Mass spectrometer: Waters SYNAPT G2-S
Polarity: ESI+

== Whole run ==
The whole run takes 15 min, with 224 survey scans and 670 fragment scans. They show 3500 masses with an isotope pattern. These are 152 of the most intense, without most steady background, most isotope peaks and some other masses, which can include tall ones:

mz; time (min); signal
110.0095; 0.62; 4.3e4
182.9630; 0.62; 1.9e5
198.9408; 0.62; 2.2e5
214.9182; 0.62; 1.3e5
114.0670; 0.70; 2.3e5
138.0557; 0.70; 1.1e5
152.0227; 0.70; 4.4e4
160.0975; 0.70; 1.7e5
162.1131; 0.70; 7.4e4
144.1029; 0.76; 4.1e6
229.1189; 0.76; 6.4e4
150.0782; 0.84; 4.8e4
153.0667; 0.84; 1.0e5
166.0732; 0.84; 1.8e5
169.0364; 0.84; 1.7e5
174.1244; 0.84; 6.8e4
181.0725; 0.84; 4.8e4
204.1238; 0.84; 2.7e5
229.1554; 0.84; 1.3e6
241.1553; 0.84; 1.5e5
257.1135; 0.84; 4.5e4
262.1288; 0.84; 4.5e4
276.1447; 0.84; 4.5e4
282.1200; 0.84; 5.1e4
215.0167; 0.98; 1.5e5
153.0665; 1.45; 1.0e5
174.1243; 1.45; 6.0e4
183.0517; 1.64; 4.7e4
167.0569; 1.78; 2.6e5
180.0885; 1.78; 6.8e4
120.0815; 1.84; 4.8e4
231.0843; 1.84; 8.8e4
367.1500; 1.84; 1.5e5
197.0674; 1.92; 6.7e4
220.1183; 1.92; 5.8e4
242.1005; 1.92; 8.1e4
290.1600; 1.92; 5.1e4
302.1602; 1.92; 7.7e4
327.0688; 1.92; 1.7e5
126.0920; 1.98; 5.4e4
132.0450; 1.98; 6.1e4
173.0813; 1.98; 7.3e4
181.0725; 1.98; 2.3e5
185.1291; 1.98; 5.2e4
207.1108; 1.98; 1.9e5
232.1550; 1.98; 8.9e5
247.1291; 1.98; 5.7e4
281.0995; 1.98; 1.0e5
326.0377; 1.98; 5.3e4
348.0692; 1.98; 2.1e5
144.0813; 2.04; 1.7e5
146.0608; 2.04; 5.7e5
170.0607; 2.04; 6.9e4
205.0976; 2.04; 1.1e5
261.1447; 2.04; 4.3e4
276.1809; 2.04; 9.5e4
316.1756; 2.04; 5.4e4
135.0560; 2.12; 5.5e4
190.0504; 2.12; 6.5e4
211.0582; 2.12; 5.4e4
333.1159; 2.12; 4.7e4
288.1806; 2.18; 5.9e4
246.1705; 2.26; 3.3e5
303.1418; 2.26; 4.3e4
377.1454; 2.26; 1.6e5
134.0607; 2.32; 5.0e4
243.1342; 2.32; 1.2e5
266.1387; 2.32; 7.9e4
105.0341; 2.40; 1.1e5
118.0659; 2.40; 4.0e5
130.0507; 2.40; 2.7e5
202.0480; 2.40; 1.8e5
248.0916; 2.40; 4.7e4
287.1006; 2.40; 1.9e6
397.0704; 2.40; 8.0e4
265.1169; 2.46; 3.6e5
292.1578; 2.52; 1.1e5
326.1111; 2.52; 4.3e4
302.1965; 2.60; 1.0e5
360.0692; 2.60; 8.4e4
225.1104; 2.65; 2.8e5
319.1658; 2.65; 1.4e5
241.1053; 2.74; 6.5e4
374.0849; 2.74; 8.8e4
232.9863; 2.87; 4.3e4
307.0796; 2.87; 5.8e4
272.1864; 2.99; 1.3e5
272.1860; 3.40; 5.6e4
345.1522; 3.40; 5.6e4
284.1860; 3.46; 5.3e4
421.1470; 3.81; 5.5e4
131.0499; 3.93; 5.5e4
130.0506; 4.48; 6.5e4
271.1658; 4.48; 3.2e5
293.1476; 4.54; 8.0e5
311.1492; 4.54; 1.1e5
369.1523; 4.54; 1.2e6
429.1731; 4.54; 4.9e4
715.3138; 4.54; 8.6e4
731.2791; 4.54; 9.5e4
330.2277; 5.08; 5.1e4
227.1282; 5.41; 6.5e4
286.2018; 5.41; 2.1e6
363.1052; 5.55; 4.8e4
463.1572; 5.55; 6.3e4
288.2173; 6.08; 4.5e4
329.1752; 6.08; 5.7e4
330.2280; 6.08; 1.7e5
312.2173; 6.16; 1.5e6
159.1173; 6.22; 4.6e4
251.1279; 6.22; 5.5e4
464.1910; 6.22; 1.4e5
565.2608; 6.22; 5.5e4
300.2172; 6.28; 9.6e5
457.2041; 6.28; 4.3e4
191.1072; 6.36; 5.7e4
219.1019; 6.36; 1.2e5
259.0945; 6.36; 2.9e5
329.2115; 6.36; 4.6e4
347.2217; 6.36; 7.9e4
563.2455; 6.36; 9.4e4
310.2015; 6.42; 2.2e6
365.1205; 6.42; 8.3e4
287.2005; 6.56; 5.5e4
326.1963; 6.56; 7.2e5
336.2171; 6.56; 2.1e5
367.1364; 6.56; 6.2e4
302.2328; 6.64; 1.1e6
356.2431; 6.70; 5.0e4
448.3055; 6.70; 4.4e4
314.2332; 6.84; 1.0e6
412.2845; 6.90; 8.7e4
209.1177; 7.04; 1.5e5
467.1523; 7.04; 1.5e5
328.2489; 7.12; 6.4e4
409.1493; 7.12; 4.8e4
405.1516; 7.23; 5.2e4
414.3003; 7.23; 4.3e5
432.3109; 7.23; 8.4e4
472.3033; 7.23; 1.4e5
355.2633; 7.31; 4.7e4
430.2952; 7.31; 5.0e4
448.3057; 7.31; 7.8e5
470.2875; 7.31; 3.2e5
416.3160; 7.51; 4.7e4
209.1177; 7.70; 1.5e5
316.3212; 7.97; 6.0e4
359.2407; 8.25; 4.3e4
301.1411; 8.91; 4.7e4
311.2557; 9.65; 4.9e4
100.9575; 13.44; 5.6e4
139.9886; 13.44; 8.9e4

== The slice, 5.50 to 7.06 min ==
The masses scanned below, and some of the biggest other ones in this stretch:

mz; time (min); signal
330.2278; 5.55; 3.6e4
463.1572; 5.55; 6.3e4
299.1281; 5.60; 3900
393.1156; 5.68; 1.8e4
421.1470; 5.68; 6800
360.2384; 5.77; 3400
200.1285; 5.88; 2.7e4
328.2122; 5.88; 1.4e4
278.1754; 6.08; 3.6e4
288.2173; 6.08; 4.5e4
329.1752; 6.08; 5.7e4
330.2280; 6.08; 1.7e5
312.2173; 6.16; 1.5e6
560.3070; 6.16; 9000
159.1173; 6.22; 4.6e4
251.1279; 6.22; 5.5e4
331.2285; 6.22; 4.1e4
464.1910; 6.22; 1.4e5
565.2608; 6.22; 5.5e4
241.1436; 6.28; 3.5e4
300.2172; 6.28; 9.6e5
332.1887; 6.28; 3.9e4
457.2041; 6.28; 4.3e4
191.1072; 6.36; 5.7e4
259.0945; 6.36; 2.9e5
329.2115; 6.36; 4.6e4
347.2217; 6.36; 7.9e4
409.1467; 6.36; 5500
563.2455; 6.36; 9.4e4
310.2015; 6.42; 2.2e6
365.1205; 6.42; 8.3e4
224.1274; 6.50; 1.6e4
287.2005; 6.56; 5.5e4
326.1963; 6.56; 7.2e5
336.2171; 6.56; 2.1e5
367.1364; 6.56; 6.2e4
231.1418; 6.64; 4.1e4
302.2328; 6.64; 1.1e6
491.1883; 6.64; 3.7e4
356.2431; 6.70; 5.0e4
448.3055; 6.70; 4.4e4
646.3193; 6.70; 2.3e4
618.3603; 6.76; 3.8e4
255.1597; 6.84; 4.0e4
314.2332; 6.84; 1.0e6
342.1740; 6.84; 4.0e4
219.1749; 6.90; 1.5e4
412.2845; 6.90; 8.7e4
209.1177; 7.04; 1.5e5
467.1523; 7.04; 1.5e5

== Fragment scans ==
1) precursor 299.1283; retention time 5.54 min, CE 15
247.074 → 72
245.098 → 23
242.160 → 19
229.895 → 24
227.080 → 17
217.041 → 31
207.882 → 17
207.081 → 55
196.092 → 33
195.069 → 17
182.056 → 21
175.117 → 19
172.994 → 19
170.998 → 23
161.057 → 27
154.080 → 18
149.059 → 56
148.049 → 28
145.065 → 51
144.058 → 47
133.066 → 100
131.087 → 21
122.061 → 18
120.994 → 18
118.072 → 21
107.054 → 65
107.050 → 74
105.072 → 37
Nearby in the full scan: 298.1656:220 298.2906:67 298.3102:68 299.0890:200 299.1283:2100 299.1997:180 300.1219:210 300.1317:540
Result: Ion formula probably C18H19O4+. Much of the strong signal is not assigned to this ion.

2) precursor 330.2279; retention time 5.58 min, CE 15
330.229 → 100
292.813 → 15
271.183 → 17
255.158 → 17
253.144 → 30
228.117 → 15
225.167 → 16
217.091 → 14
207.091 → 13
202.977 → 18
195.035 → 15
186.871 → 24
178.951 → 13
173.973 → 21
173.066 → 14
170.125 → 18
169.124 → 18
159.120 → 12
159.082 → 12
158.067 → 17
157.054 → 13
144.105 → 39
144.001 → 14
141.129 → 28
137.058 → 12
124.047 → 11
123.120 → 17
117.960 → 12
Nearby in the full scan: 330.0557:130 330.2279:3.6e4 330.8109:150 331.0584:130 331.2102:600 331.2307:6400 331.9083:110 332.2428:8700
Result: Ion formula probably C17H32NO5+. A better scan would help confirm this. Much of the strong signal is not assigned to this ion.

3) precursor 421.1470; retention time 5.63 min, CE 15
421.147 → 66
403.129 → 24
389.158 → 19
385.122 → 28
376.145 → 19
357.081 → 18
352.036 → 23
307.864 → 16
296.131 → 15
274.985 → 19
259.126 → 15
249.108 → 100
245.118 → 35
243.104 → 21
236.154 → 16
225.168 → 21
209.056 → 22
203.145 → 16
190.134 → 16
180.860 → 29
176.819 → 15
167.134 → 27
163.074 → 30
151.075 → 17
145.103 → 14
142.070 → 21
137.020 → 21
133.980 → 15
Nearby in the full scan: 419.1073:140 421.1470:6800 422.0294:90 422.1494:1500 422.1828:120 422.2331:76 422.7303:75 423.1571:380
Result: Composition C19H26NaO9+; not identified further. A better scan would help confirm this.

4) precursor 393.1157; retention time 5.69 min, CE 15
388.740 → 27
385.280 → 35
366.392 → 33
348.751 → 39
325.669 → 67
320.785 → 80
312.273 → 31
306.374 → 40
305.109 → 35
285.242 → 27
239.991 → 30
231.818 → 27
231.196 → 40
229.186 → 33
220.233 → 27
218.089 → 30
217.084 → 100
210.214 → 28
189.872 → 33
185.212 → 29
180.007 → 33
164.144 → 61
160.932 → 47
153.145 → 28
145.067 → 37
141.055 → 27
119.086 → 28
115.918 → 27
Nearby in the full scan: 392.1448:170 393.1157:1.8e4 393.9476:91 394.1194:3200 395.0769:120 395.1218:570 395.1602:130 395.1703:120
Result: Losses from the precursor: C6H8O6 to 217.084. Small ions: 164.144 C11H18N+, 119.086 C9H11+. Formula: undetermined. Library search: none.

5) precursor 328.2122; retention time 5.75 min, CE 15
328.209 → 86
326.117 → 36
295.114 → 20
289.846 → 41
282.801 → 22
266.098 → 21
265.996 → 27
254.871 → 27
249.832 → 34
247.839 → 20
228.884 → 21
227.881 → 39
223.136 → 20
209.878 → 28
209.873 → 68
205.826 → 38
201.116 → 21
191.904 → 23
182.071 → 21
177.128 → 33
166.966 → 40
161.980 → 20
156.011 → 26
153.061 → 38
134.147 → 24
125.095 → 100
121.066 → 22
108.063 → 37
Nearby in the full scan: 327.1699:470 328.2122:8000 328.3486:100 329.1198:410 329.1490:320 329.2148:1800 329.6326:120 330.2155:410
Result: Ion formula probably C17H30NO5+. Another ion of the same compound would help confirm this. Much of the strong signal is not assigned to this ion.

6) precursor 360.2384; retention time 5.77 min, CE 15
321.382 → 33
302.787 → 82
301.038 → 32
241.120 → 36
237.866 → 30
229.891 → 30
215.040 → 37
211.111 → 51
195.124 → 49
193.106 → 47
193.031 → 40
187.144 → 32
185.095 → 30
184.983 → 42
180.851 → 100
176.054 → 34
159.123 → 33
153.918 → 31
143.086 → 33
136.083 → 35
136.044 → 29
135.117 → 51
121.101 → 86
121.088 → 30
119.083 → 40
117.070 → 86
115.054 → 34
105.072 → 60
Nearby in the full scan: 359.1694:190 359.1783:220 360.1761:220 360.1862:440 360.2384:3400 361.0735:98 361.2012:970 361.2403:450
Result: Small ions: 159.123 C6H15N4O+, 143.086 C11H11+, 135.117 C10H15+, 117.070 C9H9+, 115.054 C9H7+. Formula: undetermined. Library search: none.

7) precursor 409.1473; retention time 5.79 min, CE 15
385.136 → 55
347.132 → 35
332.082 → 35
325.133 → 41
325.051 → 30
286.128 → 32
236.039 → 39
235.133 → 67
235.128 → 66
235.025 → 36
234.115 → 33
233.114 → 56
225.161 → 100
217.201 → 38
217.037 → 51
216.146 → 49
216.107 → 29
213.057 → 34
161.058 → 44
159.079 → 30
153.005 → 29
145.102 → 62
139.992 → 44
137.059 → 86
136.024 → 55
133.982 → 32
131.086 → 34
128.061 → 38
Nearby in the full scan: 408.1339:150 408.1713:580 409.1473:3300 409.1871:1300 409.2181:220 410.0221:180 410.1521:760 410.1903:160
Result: Losses from the precursor: C6H8O6 to 233.114. Small ions: 145.102 C11H13+, 131.086 C10H11+. Formula: undetermined. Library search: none.

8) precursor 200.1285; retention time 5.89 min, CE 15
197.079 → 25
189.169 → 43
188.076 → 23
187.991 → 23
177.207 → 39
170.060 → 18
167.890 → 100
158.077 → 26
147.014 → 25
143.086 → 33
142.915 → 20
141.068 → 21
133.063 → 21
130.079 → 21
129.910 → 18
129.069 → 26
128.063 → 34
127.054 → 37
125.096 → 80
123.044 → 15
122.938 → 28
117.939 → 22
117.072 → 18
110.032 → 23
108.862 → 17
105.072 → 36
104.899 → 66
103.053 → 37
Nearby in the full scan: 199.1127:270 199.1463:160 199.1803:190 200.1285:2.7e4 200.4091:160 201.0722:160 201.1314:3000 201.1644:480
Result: Ion formula probably C10H18NO3+. Much of the strong signal is not assigned to this ion.

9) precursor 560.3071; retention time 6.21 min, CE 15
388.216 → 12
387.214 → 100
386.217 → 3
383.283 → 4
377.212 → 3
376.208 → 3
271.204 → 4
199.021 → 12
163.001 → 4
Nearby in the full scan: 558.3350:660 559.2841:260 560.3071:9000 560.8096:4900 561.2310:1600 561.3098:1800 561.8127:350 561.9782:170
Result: Ion formula probably C27H46NO11+. Another ion of the same compound would help confirm this. Much of the strong signal is not assigned to this ion.

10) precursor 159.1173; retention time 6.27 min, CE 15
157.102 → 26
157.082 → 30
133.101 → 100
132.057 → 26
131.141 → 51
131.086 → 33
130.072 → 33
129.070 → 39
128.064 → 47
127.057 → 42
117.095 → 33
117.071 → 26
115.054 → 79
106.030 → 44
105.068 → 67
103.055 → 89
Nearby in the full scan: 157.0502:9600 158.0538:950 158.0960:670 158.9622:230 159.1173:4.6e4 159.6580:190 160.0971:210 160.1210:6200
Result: Ion formula probably C12H15+.

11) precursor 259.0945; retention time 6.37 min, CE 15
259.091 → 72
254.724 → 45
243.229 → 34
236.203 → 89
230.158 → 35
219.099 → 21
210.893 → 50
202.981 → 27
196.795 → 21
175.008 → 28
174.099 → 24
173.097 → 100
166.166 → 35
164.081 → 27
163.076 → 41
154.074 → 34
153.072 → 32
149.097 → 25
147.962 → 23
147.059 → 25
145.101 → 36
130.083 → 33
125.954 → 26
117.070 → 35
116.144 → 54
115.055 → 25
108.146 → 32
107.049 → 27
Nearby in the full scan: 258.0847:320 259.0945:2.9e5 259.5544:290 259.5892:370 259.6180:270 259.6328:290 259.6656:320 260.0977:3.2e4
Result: Ion formula probably C13H16NaO4+. Another ion of the same compound would help confirm this. Much of the strong signal is not assigned to this ion.

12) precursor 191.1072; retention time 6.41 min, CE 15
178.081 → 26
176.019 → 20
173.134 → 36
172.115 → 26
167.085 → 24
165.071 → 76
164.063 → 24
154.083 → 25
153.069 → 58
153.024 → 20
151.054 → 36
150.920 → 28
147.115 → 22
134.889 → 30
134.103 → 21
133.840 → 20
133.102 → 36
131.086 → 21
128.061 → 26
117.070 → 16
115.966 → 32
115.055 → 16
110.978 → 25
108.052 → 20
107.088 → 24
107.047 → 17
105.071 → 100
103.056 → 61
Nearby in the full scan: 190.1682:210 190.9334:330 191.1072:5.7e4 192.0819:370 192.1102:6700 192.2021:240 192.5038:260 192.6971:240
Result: Ion formula probably C12H15O2+. Much of the strong signal is not assigned to this ion.

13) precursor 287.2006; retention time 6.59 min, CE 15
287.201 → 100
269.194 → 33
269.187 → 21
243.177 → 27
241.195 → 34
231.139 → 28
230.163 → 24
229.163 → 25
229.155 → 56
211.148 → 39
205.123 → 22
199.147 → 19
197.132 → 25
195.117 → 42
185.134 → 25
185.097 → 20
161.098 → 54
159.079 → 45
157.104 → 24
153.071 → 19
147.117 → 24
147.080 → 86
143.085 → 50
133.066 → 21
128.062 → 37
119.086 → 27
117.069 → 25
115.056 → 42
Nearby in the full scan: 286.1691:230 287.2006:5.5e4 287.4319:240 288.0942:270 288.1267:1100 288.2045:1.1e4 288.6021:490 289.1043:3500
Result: Likely formula C19H26O2 ([M+H]+, ion C19H27O2+).
Peak formulas, by exact mass: 117.069 C9H9+ | 119.086 C9H11+ | 133.066 C9H9O+ | 143.085 C11H11+ | 147.080 C10H11O+ | 147.117 C11H15+ | 153.071 C12H9+ | 159.079 C11H11O+ | 185.097 C13H13O+ | 185.134 C14H17+ | 197.132 C15H17+ loss of C4H10O2 | 199.147 C15H19+ loss of C4H8O2 | 205.123 C13H17O2+ loss of C6H10 | 211.148 C16H19+ loss of C3H8O2 | 231.139 C15H19O2+ loss of C4H8 | 241.195 C18H25+ loss of CH2O2 | 287.201 C19H27O2+ (precursor)
Ranked candidates for C19H26O2 [M+H]+: Methyldienolone, CC1(O)CCC2C3CCC4=CC(=O)CCC4=C3CCC21C: 0.07 | CC12CCC3C(C(=O)CC4CCCCC43C)C1=CC(=O)C2: 0.03 | not listed: 0.90

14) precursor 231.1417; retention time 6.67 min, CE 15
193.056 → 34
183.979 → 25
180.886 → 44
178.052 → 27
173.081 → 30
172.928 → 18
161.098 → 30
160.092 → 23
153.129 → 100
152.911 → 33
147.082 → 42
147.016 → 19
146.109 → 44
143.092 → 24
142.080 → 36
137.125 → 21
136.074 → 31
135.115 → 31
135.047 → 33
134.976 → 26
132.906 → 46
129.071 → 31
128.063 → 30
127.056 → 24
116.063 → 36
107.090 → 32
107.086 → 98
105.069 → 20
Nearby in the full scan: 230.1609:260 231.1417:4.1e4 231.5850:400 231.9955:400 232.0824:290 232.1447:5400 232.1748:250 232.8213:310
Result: Small ions: 153.129 C10H17O+. Formula: undetermined. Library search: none.

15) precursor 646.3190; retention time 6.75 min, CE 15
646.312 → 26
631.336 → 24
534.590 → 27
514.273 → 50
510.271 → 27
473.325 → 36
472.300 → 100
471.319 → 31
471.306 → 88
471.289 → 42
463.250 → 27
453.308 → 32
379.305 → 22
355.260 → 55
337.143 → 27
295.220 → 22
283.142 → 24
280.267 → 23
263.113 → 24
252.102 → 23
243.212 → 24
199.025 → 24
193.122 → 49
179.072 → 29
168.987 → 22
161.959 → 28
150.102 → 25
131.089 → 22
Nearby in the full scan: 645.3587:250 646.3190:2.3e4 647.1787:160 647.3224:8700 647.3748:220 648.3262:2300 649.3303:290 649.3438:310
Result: Likely formula C32H49NO11 ([M+Na]+, ion C32H49NNaO11+). Class: Steroids and steroid derivatives. Another ion of the same compound would help confirm this.
Peak formulas, by exact mass: 193.122 C12H17O2+ | 199.025 C8H7O6+ | 243.212 C18H27+ | 263.113 C11H19O7+ | 379.305 C20H43O6+ | 453.308 C22H45O9+ | 471.306 C27H44NaO5+

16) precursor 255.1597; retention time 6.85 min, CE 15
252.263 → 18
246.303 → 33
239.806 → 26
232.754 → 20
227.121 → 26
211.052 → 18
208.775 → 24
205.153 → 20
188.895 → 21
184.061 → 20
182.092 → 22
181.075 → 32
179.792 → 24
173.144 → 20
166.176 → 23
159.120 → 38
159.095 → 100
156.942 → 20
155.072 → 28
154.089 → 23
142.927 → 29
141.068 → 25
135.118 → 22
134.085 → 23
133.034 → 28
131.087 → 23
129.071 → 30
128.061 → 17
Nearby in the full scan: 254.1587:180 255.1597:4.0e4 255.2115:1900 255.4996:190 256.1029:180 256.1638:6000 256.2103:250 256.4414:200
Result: Composition C14H23O4+; not identified further. May be an in-source fragment. Much of the strong signal is not assigned to this ion.

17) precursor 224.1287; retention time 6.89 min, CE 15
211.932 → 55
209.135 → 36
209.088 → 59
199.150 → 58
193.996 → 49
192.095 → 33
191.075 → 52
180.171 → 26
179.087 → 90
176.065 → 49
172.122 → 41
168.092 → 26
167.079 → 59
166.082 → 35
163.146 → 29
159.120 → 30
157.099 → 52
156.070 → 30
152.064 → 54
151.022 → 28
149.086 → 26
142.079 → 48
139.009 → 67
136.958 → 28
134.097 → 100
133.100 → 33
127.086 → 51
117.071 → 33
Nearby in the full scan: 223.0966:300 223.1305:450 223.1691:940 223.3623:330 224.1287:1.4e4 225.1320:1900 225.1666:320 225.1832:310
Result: Ion formula probably C12H18NO3+. A better scan would help confirm this. Much of the strong signal is not assigned to this ion.

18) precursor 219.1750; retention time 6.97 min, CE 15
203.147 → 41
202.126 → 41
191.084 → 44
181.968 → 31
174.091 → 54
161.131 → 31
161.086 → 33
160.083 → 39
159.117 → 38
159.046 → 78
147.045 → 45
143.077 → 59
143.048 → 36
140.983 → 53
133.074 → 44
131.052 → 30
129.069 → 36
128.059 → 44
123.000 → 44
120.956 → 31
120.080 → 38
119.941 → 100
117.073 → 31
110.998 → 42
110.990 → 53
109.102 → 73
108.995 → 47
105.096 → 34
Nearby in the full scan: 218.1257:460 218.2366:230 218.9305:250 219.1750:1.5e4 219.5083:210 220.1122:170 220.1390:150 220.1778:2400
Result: Small ions: 159.117 C12H15+, 109.102 C8H13+. Formula: undetermined. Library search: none.

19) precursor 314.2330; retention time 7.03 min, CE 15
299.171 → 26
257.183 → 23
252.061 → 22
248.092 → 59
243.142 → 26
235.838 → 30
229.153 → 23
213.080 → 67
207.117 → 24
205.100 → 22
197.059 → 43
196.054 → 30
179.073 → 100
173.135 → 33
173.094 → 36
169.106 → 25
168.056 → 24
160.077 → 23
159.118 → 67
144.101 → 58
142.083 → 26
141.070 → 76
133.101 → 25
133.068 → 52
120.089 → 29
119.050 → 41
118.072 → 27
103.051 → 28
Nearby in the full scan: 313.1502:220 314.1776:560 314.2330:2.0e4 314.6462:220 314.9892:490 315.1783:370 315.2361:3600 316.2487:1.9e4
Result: Ion formula probably C17H32NO4+. A better scan would help confirm this. Much of the strong signal is not assigned to this ion.

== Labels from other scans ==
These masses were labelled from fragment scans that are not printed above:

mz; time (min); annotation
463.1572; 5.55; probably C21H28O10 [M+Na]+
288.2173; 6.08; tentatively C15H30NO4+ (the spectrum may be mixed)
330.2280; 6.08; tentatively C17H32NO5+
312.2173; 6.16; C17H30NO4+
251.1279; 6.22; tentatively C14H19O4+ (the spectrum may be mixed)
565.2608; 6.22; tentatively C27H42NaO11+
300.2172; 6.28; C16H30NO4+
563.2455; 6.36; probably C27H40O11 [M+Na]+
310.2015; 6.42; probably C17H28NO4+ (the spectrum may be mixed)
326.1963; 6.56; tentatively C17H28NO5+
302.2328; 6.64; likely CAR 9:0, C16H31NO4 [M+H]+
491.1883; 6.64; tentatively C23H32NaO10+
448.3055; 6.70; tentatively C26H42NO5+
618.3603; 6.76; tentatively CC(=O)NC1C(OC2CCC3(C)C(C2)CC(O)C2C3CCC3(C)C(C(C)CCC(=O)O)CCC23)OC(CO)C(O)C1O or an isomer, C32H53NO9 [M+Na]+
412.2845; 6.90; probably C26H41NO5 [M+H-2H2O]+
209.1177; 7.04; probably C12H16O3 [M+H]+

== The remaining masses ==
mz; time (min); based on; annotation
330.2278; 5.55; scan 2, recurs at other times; tentatively C17H32NO5+ (the spectrum may be mixed) (perhaps background, or a peak's tail)
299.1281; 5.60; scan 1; tentatively C18H19O4+ (the spectrum may be mixed)
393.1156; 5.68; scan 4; not assigned
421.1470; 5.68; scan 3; probably C19H26NaO9+
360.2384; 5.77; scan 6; not assigned
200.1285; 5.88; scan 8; tentatively C10H18NO3+ (the spectrum may be mixed)
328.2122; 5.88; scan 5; tentatively C17H30NO5+ (the spectrum may be mixed)
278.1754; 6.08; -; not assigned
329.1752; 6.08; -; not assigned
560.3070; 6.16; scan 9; tentatively C27H46NO11+ (the spectrum may be mixed)
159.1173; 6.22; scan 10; tentatively C12H15+
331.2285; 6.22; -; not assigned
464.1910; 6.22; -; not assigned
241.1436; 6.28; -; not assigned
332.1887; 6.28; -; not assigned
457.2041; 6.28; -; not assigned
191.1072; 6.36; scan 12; tentatively C12H15O2+ (the spectrum may be mixed)
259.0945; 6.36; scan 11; tentatively C13H16NaO4+ (the spectrum may be mixed)
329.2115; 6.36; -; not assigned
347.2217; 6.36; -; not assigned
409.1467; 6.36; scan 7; not assigned
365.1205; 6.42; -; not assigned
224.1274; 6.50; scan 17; tentatively C12H18NO3+ (the spectrum may be mixed)
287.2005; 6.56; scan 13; probably C19H26O2 [M+H]+
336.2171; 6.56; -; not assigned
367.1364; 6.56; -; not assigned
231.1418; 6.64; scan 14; not assigned
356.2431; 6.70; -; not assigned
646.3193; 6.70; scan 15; probably C32H49NO11 [M+Na]+
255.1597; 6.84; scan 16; probably C14H23O4+ (the spectrum may be mixed)
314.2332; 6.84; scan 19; tentatively C17H32NO4+ (the spectrum may be mixed)
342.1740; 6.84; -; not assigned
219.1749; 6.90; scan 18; not assigned
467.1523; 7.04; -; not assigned